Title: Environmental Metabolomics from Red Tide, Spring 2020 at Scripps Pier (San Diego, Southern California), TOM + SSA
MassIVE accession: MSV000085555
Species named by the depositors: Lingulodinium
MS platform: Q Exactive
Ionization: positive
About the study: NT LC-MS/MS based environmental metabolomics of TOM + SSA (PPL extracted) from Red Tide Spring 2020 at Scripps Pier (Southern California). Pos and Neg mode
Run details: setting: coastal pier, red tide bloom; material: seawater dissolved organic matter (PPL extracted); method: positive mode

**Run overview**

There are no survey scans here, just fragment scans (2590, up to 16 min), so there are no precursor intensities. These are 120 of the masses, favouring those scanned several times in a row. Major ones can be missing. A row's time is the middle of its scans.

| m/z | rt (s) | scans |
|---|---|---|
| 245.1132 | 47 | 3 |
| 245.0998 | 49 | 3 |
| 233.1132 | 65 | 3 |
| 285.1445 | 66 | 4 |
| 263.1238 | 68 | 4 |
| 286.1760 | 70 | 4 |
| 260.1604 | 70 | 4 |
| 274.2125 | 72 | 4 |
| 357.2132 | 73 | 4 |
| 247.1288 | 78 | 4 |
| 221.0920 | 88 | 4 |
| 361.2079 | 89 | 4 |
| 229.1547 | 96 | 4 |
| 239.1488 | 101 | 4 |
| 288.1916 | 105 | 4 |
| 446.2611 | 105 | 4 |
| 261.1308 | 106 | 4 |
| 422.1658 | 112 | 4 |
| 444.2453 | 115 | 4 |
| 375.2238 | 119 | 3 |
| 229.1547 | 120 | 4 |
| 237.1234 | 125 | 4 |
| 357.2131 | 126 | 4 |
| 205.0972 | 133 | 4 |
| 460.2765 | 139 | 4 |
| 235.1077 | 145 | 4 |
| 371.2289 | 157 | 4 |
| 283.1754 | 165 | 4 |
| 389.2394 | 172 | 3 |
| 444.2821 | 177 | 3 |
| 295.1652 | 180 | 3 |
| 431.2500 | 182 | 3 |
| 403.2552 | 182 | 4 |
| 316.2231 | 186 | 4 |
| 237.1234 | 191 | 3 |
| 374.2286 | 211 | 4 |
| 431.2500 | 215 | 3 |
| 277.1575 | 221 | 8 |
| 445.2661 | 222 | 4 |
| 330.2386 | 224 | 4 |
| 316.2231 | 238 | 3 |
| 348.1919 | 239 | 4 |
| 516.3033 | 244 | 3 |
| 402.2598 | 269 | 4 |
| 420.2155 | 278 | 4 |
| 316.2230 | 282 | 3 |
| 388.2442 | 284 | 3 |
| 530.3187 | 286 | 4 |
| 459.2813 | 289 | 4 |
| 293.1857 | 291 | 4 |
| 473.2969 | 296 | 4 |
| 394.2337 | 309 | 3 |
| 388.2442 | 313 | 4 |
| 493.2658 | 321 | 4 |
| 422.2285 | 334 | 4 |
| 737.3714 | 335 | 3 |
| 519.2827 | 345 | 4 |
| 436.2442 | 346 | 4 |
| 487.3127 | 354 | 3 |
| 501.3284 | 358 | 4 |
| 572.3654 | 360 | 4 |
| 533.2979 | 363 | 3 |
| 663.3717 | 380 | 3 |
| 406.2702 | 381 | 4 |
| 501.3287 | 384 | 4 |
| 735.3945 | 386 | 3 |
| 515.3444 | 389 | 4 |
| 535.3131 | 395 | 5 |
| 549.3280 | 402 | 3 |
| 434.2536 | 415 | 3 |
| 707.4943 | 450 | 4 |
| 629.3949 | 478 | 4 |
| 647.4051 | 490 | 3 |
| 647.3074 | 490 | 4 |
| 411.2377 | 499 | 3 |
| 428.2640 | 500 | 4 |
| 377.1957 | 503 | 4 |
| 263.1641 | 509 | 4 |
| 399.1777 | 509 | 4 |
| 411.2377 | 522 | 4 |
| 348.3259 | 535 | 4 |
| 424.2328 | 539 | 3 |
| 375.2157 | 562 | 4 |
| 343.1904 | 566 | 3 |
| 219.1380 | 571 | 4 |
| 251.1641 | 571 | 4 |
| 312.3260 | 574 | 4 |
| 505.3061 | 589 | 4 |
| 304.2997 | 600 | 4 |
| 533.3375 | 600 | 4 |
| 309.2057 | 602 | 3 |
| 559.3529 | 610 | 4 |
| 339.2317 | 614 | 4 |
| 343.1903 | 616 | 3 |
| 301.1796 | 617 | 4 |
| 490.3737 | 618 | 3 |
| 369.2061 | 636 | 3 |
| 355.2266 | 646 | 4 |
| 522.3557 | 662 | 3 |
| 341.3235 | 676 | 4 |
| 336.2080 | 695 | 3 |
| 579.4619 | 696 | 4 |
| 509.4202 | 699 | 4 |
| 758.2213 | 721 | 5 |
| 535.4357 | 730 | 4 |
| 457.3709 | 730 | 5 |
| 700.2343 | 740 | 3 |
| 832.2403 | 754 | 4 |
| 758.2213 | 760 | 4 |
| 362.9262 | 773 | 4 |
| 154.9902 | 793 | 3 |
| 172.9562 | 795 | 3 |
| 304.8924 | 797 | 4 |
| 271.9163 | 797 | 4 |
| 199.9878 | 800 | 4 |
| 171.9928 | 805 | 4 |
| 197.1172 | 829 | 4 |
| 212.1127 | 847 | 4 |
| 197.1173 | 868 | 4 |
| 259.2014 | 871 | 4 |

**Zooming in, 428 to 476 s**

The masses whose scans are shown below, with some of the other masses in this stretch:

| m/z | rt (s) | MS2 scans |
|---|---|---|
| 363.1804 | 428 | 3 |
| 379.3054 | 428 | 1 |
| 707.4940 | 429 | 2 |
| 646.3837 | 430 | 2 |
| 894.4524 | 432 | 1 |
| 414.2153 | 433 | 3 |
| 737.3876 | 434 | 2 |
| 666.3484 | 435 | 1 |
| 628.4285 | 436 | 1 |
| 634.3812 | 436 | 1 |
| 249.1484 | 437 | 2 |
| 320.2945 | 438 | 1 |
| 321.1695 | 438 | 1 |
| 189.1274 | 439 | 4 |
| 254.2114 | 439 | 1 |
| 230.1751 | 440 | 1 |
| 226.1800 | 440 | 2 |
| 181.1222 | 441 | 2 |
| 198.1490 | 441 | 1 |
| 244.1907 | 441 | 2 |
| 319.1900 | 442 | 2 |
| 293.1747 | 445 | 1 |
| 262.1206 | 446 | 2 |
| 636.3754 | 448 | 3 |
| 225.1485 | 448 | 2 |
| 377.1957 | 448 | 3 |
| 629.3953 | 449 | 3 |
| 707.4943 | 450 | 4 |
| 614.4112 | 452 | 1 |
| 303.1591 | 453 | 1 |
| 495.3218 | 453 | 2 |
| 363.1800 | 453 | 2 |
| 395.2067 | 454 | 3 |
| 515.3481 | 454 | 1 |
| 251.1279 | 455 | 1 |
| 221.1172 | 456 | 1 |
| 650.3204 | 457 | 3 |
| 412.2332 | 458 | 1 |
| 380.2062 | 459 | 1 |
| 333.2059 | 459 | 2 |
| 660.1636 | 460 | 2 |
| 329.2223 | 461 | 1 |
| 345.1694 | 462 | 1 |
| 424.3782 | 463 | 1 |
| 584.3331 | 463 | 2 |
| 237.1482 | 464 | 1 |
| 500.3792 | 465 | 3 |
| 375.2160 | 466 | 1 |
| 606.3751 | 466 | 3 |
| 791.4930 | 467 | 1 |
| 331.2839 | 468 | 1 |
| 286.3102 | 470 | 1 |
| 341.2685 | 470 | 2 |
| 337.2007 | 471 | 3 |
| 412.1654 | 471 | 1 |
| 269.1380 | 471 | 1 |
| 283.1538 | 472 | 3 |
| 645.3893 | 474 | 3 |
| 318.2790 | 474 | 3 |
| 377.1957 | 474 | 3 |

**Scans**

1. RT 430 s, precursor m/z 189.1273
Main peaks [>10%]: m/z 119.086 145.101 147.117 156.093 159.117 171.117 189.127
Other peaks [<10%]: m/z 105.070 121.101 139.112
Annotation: Composition C13H17O+; not identified further. (p = 1.00).
Annotated peaks:
  105.070 C8H9+ (loss of C5H8O)
  119.086 C9H11+ (loss of C4H6O)
  121.101 C9H13+ (loss of C4H4O)
  139.112 C9H15O+ (loss of C4H2)
  145.101 C11H13+ (loss of C2H4O)
  147.117 C11H15+ (loss of C2H2O)
  156.093 C12H12+•
  159.117 C12H15+ (loss of CH2O)
  171.117 C13H15+ (loss of H2O)
  189.127 C13H17O+ (precursor)

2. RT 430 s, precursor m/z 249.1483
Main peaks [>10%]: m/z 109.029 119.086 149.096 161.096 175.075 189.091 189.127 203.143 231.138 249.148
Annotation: Composition C15H21O3+; not identified further. (p = 1.00).
Annotated peaks:
  109.029 C6H5O2+
  119.086 C9H11+
  149.096 C10H13O+
  161.096 C11H13O+ (loss of C4H8O2)
  175.075 C11H11O2+ (loss of C4H10O)
  189.091 C12H13O2+ (loss of C3H8O)
  189.127 C13H17O+ (loss of C2H4O2)
  203.143 C14H19O+ (loss of CH2O2)
  231.138 C15H19O2+ (loss of H2O)
  249.148 C15H21O3+ (precursor)

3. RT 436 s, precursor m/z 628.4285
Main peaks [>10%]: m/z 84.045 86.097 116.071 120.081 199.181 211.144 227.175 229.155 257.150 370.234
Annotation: Fragments with one fitting formula: 116.071 C5H10NO2+. No formula scored well. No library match.

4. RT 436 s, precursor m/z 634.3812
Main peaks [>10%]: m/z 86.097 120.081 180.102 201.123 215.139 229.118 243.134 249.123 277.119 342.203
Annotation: No formula scored well. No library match.

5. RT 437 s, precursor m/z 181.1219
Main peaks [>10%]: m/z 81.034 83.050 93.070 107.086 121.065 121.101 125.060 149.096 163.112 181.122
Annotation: Composition C11H17O2+; not identified further. (p = 1.00).
Annotated peaks:
  81.034 C5H5O+
  83.050 C5H7O+ (loss of C6H10O)
  93.070 C7H9+ (loss of C4H8O2)
  107.086 C8H11+ (loss of C3H6O2)
  121.065 C8H9O+ (loss of C3H8O)
  121.101 C9H13+ (loss of C2H4O2)
  125.060 C7H9O2+ (loss of C4H8)
  149.096 C10H13O+ (loss of CH4O)
  163.112 C11H15O+ (loss of H2O)
  181.122 C11H17O2+ (precursor)

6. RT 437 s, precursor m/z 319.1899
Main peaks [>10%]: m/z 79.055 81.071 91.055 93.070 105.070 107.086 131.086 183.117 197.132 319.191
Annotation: C19H27O4+; most likely C19H26O4 as [M+H]+. No structure assigned. (p = 0.86).
Annotated peaks:
  79.055 C6H7+
  81.071 C6H9+
  91.055 C7H7+
  93.070 C7H9+
  105.070 C8H9+
  107.086 C8H11+
  131.086 C10H11+
  183.117 C14H15+
  197.132 C15H17+
  319.191 C19H27O4+ (precursor)

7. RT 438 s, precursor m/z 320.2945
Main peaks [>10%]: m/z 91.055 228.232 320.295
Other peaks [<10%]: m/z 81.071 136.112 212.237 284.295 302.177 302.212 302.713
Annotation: C21H38NO+; most likely C21H38NO as [M]+. No structure assigned. (p = 0.90).
Possible structures for C21H38NO [M]+ (probability):
  benzyl-(12-hydroxydodecyl)-dimethylazanium, C[N+](C)(CCCCCCCCCCCCO)Cc1ccccc1: 0.48
  benzyl-(2-hydroxydodecyl)-dimethylazanium, CCCCCCCCCCC(O)C[N+](C)(C)Cc1ccccc1: 0.12
  benzyl-(11-hydroxydodecyl)-dimethylazanium, CC(O)CCCCCCCCCC[N+](C)(C)Cc1ccccc1: 0.10
  not listed: 0.30
Annotated peaks:
  91.055 C7H7+
  228.232 C14H30NO+ (loss of C7H8)
  320.295 C21H38NO+ (precursor)

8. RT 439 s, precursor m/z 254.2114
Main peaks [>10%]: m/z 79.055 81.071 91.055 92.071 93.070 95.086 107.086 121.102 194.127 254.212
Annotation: Composition C15H28NO2+; not identified further. (p = 0.99).
Annotated peaks:
  79.055 C6H7+
  81.071 C6H9+
  91.055 C7H7+
  93.070 C7H9+
  95.086 C7H11+
  107.086 C8H11+
  121.102 C9H13+
  254.212 C15H28NO2+ (precursor)

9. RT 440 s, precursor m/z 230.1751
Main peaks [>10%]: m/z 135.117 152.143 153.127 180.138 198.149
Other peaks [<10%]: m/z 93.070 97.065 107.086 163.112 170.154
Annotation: C12H24NO3+; most likely C12H23NO3 as [M+H]+. No structure assigned. (p = 1.00).
Annotated peaks:
  93.070 C7H9+
  97.065 C6H9O+
  107.086 C8H11+
  135.117 C10H15+
  152.143 C10H18N+ (loss of C2H6O3)
  153.127 C10H17O+ (loss of C2H7NO2)
  163.112 C11H15O+
  170.154 C10H20NO+ (loss of C2H4O2)
  180.138 C11H18NO+
  198.149 C11H20NO2+ (loss of CH4O)

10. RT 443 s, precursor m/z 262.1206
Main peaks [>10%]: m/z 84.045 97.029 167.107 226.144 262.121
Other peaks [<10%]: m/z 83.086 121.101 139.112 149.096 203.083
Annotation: Neutral losses: HCl to 226.144. Fragments with one fitting formula: 167.107 C10H15O2+, 149.096 C10H13O+, 139.112 C9H15O+, 121.101 C9H13+, 97.029 C5H5O2+. No formula scored well. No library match.

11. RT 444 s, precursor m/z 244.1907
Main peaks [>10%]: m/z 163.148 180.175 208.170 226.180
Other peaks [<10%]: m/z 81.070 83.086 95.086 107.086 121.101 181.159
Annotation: C13H26NO3+; most likely C13H25NO3 as [M+H]+. No structure assigned. (p = 0.98). Class: Fatty Acyls.
Possible structures for C13H25NO3 [M+H]+ (probability):
  13-amino-13-oxotridecanoic acid, NC(=O)CCCCCCCCCCCC(=O)O (in silico): 0.21
  not listed: 0.79
Annotated peaks:
  81.070 C6H9+
  83.086 C6H11+
  95.086 C7H11+
  107.086 C8H11+
  121.101 C9H13+
  163.148 C12H19+
  180.175 C12H22N+ (loss of CH2O2 + H2O)
  181.159 C12H21O+ (loss of CH5NO2)
  208.170 C13H22NO+ (loss of 2 H2O)
  226.180 C13H24NO2+ (loss of H2O)

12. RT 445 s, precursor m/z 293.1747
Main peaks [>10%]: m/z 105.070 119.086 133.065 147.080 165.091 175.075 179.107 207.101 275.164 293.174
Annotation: The ion is best explained as C17H25O4+.
Annotated peaks:
  105.070 C8H9+
  119.086 C9H11+
  133.065 C9H9O+
  147.080 C10H11O+
  165.091 C10H13O2+
  175.075 C11H11O2+
  179.107 C11H15O2+
  207.101 C12H15O3+ (loss of C5H10O)
  275.164 C17H23O3+ (loss of H2O)
  293.174 C17H25O4+ (precursor)

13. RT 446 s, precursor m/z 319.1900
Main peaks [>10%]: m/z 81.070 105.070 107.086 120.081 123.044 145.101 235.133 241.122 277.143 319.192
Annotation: Neutral losses: C3H6 to 277.143. Fragments with one fitting formula: 145.101 C11H13+, 123.044 C7H7O2+, 107.086 C8H11+, 105.070 C8H9+. No formula scored well. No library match.

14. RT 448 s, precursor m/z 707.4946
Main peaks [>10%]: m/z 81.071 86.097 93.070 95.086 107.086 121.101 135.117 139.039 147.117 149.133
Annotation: Fragments with one fitting formula: 149.133 C11H17+, 147.117 C11H15+, 139.039 C7H7O3+, 135.117 C10H15+, 121.101 C9H13+, 107.086 C8H11+, 95.086 C7H11+. No formula scored well. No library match.

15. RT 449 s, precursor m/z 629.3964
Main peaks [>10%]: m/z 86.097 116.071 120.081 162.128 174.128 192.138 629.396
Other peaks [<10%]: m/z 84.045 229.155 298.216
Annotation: Fragments with one fitting formula: 174.128 C12H16N+, 162.128 C11H16N+, 116.071 C5H10NO2+. No formula scored well. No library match.

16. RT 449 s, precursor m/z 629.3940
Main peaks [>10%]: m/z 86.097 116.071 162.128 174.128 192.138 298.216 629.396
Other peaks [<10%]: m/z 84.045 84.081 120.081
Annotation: Fragments with one fitting formula: 174.128 C12H16N+, 162.128 C11H16N+, 116.071 C5H10NO2+. No formula scored well. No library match.

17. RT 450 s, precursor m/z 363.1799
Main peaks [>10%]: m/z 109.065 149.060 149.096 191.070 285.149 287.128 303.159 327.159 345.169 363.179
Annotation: Composition C20H27O6+; not identified further. (p = 1.00).
Annotated peaks:
  109.065 C7H9O+
  149.060 C9H9O2+
  149.096 C10H13O+
  191.070 C11H11O3+
  285.149 C18H21O3+ (loss of C2H6O3)
  287.128 C17H19O4+ (loss of C3H8O2)
  303.159 C18H23O4+ (loss of C2H4O2)
  327.159 C20H23O4+ (loss of 2 H2O)
  345.169 C20H25O5+ (loss of H2O)
  363.179 C20H27O6+ (precursor)

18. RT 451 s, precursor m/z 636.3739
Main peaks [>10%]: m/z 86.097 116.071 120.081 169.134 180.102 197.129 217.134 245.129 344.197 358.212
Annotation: C35H50N5O6+; most likely C35H49N5O6 as [M+H]+. No structure assigned. (p = 0.98).
Annotated peaks:
  86.097 C5H12N+
  116.071 C5H10NO2+
  169.134 C9H17N2O+
  180.102 C10H14NO2+
  197.129 C10H17N2O2+
  217.134 C13H17N2O+
  245.129 C14H17N2O2+
  344.197 C19H26N3O3+
  358.212 C20H28N3O3+

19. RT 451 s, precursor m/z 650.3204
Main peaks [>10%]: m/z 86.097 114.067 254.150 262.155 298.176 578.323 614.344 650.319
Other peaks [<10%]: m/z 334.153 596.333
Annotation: Neutral losses: HCl to 614.344. Fragments with one fitting formula: 114.067 C4H8N3O+. No formula scored well. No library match.

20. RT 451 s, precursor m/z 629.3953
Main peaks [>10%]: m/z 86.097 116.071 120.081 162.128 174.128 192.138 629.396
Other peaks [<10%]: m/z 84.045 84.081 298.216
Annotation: Fragments with one fitting formula: 174.128 C12H16N+, 162.128 C11H16N+, 116.071 C5H10NO2+. No formula scored well. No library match.

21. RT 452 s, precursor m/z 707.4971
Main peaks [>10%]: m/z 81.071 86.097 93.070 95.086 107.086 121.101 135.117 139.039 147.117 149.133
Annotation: Fragments with one fitting formula: 149.133 C11H17+, 147.117 C11H15+, 139.039 C7H7O3+, 135.117 C10H15+, 121.101 C9H13+, 107.086 C8H11+, 95.086 C7H11+. No formula scored well. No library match.

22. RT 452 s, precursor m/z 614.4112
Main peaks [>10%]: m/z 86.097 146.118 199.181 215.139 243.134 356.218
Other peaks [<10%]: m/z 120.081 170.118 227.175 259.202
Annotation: Fragments with one fitting formula: 170.118 C9H16NO2+, 146.118 C7H16NO2+. No formula scored well. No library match.

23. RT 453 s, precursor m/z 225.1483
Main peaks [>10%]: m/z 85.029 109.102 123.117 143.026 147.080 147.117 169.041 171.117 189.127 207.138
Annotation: C13H21O3+; most likely C13H20O3 as [M+H]+. No structure assigned. (p = 0.95).
Annotated peaks:
  85.029 C4H5O2+
  109.102 C8H13+
  123.117 C9H15+
  147.080 C10H11O+
  147.117 C11H15+ (loss of C2H6O3)
  171.117 C13H15+ (loss of 3 H2O)
  189.127 C13H17O+ (loss of 2 H2O)
  207.138 C13H19O2+ (loss of H2O)

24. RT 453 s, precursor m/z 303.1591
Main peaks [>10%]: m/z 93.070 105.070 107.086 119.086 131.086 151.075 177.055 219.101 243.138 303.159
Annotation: Composition C18H23O4+; not identified further. (p = 0.99).
Annotated peaks:
  93.070 C7H9+
  105.070 C8H9+
  107.086 C8H11+
  119.086 C9H11+
  131.086 C10H11+
  151.075 C9H11O2+
  177.055 C10H9O3+
  219.101 C13H15O3+ (loss of C5H8O)
  243.138 C16H19O2+ (loss of C2H4O2)
  303.159 C18H23O4+ (precursor)

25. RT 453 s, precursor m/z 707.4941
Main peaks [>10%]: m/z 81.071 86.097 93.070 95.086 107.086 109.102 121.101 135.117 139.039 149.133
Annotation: Fragments with one fitting formula: 149.133 C11H17+, 139.039 C7H7O3+, 135.117 C10H15+, 121.101 C9H13+, 109.102 C8H13+, 107.086 C8H11+, 95.086 C7H11+. No formula scored well. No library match.

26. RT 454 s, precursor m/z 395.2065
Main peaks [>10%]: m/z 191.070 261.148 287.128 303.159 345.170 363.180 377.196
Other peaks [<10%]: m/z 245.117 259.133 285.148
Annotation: C21H31O7+; most likely C21H30O7 as [M+H]+. No structure assigned. (p = 0.91).
Annotated peaks:
  191.070 C11H11O3+
  245.117 C15H17O3+
  259.133 C16H19O3+
  261.148 C16H21O3+
  285.148 C18H21O3+
  303.159 C18H23O4+ (loss of C3H8O3)
  345.170 C20H25O5+
  363.180 C20H27O6+ (loss of CH4O)
  377.196 C21H29O6+ (loss of H2O)

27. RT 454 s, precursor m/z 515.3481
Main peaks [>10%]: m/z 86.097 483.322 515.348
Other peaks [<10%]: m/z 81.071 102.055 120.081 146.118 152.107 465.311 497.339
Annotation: Composition C30H47N2O5+; not identified further. (p = 0.91).
Annotated peaks:
  81.071 C6H9+
  86.097 C5H12N+
  102.055 C4H8NO2+
  146.118 C7H16NO2+
  152.107 C9H14NO+
  465.311 C29H41N2O3+
  483.322 C29H43N2O4+ (loss of CH4O)
  497.339 C30H45N2O4+ (loss of H2O)
  515.348 C30H47N2O5+ (precursor)

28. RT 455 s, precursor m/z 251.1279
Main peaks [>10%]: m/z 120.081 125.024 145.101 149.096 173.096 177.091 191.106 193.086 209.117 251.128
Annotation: Formula C14H18O4 ([M+H]+), rings plus double bonds: 6. No structure assigned.
Annotated peaks:
  125.024 C6H5O3+
  145.101 C11H13+
  149.096 C10H13O+
  173.096 C12H13O+ (loss of C2H6O3)
  177.091 C11H13O2+ (loss of C3H6O2)
  191.106 C12H15O2+ (loss of C2H4O2)
  193.086 C11H13O3+ (loss of C3H6O)
  209.117 C12H17O3+ (loss of C2H2O)
  251.128 C14H19O4+ (precursor)

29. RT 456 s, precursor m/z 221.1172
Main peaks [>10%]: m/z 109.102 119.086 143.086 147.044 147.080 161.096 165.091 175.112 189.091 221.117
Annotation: Composition C13H17O3+; not identified further. (p = 1.00).
Annotated peaks:
  109.102 C8H13+
  119.086 C9H11+
  143.086 C11H11+ (loss of C2H6O3)
  147.044 C9H7O2+ (loss of C4H10O)
  147.080 C10H11O+ (loss of C3H6O2)
  161.096 C11H13O+ (loss of C2H4O2)
  165.091 C10H13O2+ (loss of C3H4O)
  175.112 C12H15O+ (loss of CH2O2)
  189.091 C12H13O2+ (loss of CH4O)
  221.117 C13H17O3+ (precursor)

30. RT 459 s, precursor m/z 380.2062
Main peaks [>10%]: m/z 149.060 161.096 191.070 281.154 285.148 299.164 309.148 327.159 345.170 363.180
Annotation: C20H30NO6+; most likely C20H26O6 as [M+NH4]+. No structure assigned. (p = 0.99).
Annotated peaks:
  149.060 C9H9O2+
  161.096 C11H13O+
  191.070 C11H11O3+
  281.154 C19H21O2+
  285.148 C18H21O3+
  299.164 C19H23O3+
  309.148 C20H21O3+
  327.159 C20H23O4+ (loss of 2 H2O + NH3)
  345.170 C20H25O5+ (loss of H2O + NH3)
  363.180 C20H27O6+ (loss of NH3)

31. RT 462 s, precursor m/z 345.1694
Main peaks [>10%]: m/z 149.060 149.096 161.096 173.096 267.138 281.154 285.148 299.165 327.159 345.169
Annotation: Elutes with scan 30, and together they fit one molecule, C20H26O6, as [M+NH4]+ there and [M+H-H2O]+ here. So this ion is probably C20H25O5+.
Annotated peaks:
  149.060 C9H9O2+
  149.096 C10H13O+
  161.096 C11H13O+
  173.096 C12H13O+
  267.138 C18H19O2+ (loss of C2H6O3)
  281.154 C19H21O2+ (loss of CH2O2 + H2O)
  285.148 C18H21O3+ (loss of C2H4O2)
  299.165 C19H23O3+ (loss of CH2O2)
  327.159 C20H23O4+ (loss of H2O)
  345.169 C20H25O5+ (precursor)

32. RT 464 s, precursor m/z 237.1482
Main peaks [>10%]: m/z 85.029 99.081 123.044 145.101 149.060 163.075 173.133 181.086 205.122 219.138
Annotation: Level 4: C14H21O3+.
Annotated peaks:
  85.029 C4H5O2+
  99.081 C6H11O+
  123.044 C7H7O2+
  145.101 C11H13+ (loss of C3H8O3)
  149.060 C9H9O2+ (loss of C5H12O)
  163.075 C10H11O2+ (loss of C4H10O)
  173.133 C13H17+ (loss of CH2O2 + H2O)
  181.086 C10H13O3+ (loss of C4H8)
  205.122 C13H17O2+ (loss of CH4O)
  219.138 C14H19O2+ (loss of H2O)

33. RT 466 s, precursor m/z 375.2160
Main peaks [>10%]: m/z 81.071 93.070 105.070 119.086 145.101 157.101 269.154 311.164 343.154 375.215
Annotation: Composition C22H31O5+; not identified further. (p = 1.00).
Annotated peaks:
  81.071 C6H9+
  93.070 C7H9+
  105.070 C8H9+
  119.086 C9H11+
  145.101 C11H13+
  157.101 C12H13+
  269.154 C18H21O2+
  311.164 C20H23O3+
  375.215 C22H31O5+ (precursor)

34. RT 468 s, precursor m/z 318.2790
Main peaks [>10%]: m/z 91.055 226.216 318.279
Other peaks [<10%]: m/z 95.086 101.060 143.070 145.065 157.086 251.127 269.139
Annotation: C21H36NO+; most likely C21H36NO as [M]+. No structure assigned. (p = 0.90).
Possible structures for C21H36NO [M]+ (probability):
  CC(=O)CCCCCCCCCC[N+](C)(C)Cc1ccccc1 (in silico): 0.18
  not listed: 0.82
Annotated peaks:
  91.055 C7H7+
  226.216 C14H28NO+ (loss of C7H8)
  318.279 C21H36NO+ (precursor)

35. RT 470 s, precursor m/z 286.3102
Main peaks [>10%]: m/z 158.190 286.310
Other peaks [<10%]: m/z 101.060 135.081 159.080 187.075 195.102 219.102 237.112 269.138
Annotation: Ion formula probably C18H40NO+.

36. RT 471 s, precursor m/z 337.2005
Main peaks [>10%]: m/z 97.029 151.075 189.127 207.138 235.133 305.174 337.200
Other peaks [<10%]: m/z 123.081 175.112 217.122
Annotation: Composition C19H29O5+; not identified further. (p = 1.00).
Annotated peaks:
  97.029 C5H5O2+
  123.081 C8H11O+
  151.075 C9H11O2+
  175.112 C12H15O+
  189.127 C13H17O+
  207.138 C13H19O2+
  217.122 C14H17O2+
  235.133 C14H19O3+
  305.174 C18H25O4+ (loss of CH4O)
  337.200 C19H29O5+ (precursor)

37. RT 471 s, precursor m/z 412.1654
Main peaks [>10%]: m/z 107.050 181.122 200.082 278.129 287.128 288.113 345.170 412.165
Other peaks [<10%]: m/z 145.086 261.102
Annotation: C25H21N3O3, [M+H]+: Coelenteramide or an isomer (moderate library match). OC(Cc1ccc(O)cc1)=Nc1ncc(-c2ccc(O)cc2)nc1Cc1ccccc1.
Annotated peaks:
  107.050 C7H7O+
  200.082 C11H10N3O+
  261.102 C17H13N2O+
  278.129 C17H16N3O+
  288.113 C18H14N3O+
  412.165 C25H22N3O3+ (precursor)

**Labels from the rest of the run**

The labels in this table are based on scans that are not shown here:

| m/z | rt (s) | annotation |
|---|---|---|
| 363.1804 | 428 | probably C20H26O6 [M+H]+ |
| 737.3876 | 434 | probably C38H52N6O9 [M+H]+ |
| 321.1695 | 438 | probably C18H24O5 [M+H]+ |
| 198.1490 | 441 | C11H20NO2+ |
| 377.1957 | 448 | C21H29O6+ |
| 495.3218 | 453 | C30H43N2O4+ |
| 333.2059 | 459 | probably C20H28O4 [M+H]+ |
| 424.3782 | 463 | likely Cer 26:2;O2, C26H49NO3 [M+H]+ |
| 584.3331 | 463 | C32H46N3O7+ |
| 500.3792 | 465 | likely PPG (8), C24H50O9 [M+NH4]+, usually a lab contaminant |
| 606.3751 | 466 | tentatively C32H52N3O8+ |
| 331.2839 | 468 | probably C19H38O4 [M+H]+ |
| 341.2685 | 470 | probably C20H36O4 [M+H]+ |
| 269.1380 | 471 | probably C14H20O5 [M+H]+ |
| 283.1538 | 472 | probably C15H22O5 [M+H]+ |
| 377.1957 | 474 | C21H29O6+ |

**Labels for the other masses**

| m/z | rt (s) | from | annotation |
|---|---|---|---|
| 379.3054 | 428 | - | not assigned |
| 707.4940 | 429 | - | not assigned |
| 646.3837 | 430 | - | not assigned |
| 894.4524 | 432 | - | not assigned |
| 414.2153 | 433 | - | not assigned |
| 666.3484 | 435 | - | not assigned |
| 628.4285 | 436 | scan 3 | not assigned |
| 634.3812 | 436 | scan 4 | not assigned |
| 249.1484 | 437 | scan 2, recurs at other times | C15H21O3+ (perhaps background, or a peak's tail) |
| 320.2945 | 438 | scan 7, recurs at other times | probably C21H38NO [M]+ (perhaps background, or a peak's tail) |
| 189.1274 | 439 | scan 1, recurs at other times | C13H17O+ (perhaps background, or a peak's tail) |
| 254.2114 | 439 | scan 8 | C15H28NO2+ |
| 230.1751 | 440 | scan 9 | probably C12H23NO3 [M+H]+ |
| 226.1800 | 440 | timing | probably [M+H-H2O]+ of the molecule that gives 244.1907 (C13H25NO3) |
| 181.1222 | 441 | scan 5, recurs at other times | C11H17O2+ (perhaps background, or a peak's tail) |
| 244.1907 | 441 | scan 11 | probably C13H25NO3 [M+H]+ |
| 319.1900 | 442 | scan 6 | probably C19H26O4 [M+H]+ |
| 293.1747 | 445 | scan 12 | C17H25O4+ |
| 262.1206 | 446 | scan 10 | not assigned |
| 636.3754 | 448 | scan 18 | probably C35H49N5O6 [M+H]+ |
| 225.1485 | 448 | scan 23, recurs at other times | probably C13H20O3 [M+H]+ (perhaps background, or a peak's tail) |
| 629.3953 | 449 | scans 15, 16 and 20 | not assigned |
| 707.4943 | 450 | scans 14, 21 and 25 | not assigned |
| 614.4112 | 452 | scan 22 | not assigned |
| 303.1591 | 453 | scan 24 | C18H23O4+ |
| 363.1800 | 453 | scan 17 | C20H27O6+ |
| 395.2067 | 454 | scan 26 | probably C21H30O7 [M+H]+ |
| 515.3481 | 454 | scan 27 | C30H47N2O5+ |
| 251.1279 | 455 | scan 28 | probably C14H18O4 [M+H]+ |
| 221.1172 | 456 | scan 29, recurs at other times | C13H17O3+ (perhaps background, or a peak's tail) |
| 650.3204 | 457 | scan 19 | not assigned |
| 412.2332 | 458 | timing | probably [M+NH4]+ of the molecule that gives 395.2067 (C21H30O7) |
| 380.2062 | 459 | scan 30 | probably C20H26O6 [M+NH4]+ |
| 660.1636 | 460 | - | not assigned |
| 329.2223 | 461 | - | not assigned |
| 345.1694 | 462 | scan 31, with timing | probably [M+H-H2O]+ of the molecule that gives 380.2062 (C20H26O6) |
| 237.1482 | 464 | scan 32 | C14H21O3+ |
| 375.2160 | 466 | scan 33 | C22H31O5+ |
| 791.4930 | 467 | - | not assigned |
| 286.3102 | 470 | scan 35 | tentatively C18H40NO+ |
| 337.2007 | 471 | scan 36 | C19H29O5+ |
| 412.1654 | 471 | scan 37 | tentatively Coelenteramide or an isomer, C25H21N3O3 [M+H]+ |
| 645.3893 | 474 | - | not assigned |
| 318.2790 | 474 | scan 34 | probably C21H36NO [M]+ |

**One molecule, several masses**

- At 441 s, 2 masses probably come from one molecule, C13H25NO3: 244.1907 [M+H]+ and 226.1800 [M+H-H2O]+.
- At 454 s, 2 masses probably come from one molecule, C21H30O7: 395.2067 [M+H]+ and 412.2332 [M+NH4]+.
- At 459 s, 2 masses probably come from one molecule, C20H26O6: 380.2062 [M+NH4]+ and 345.1694 [M+H-H2O]+.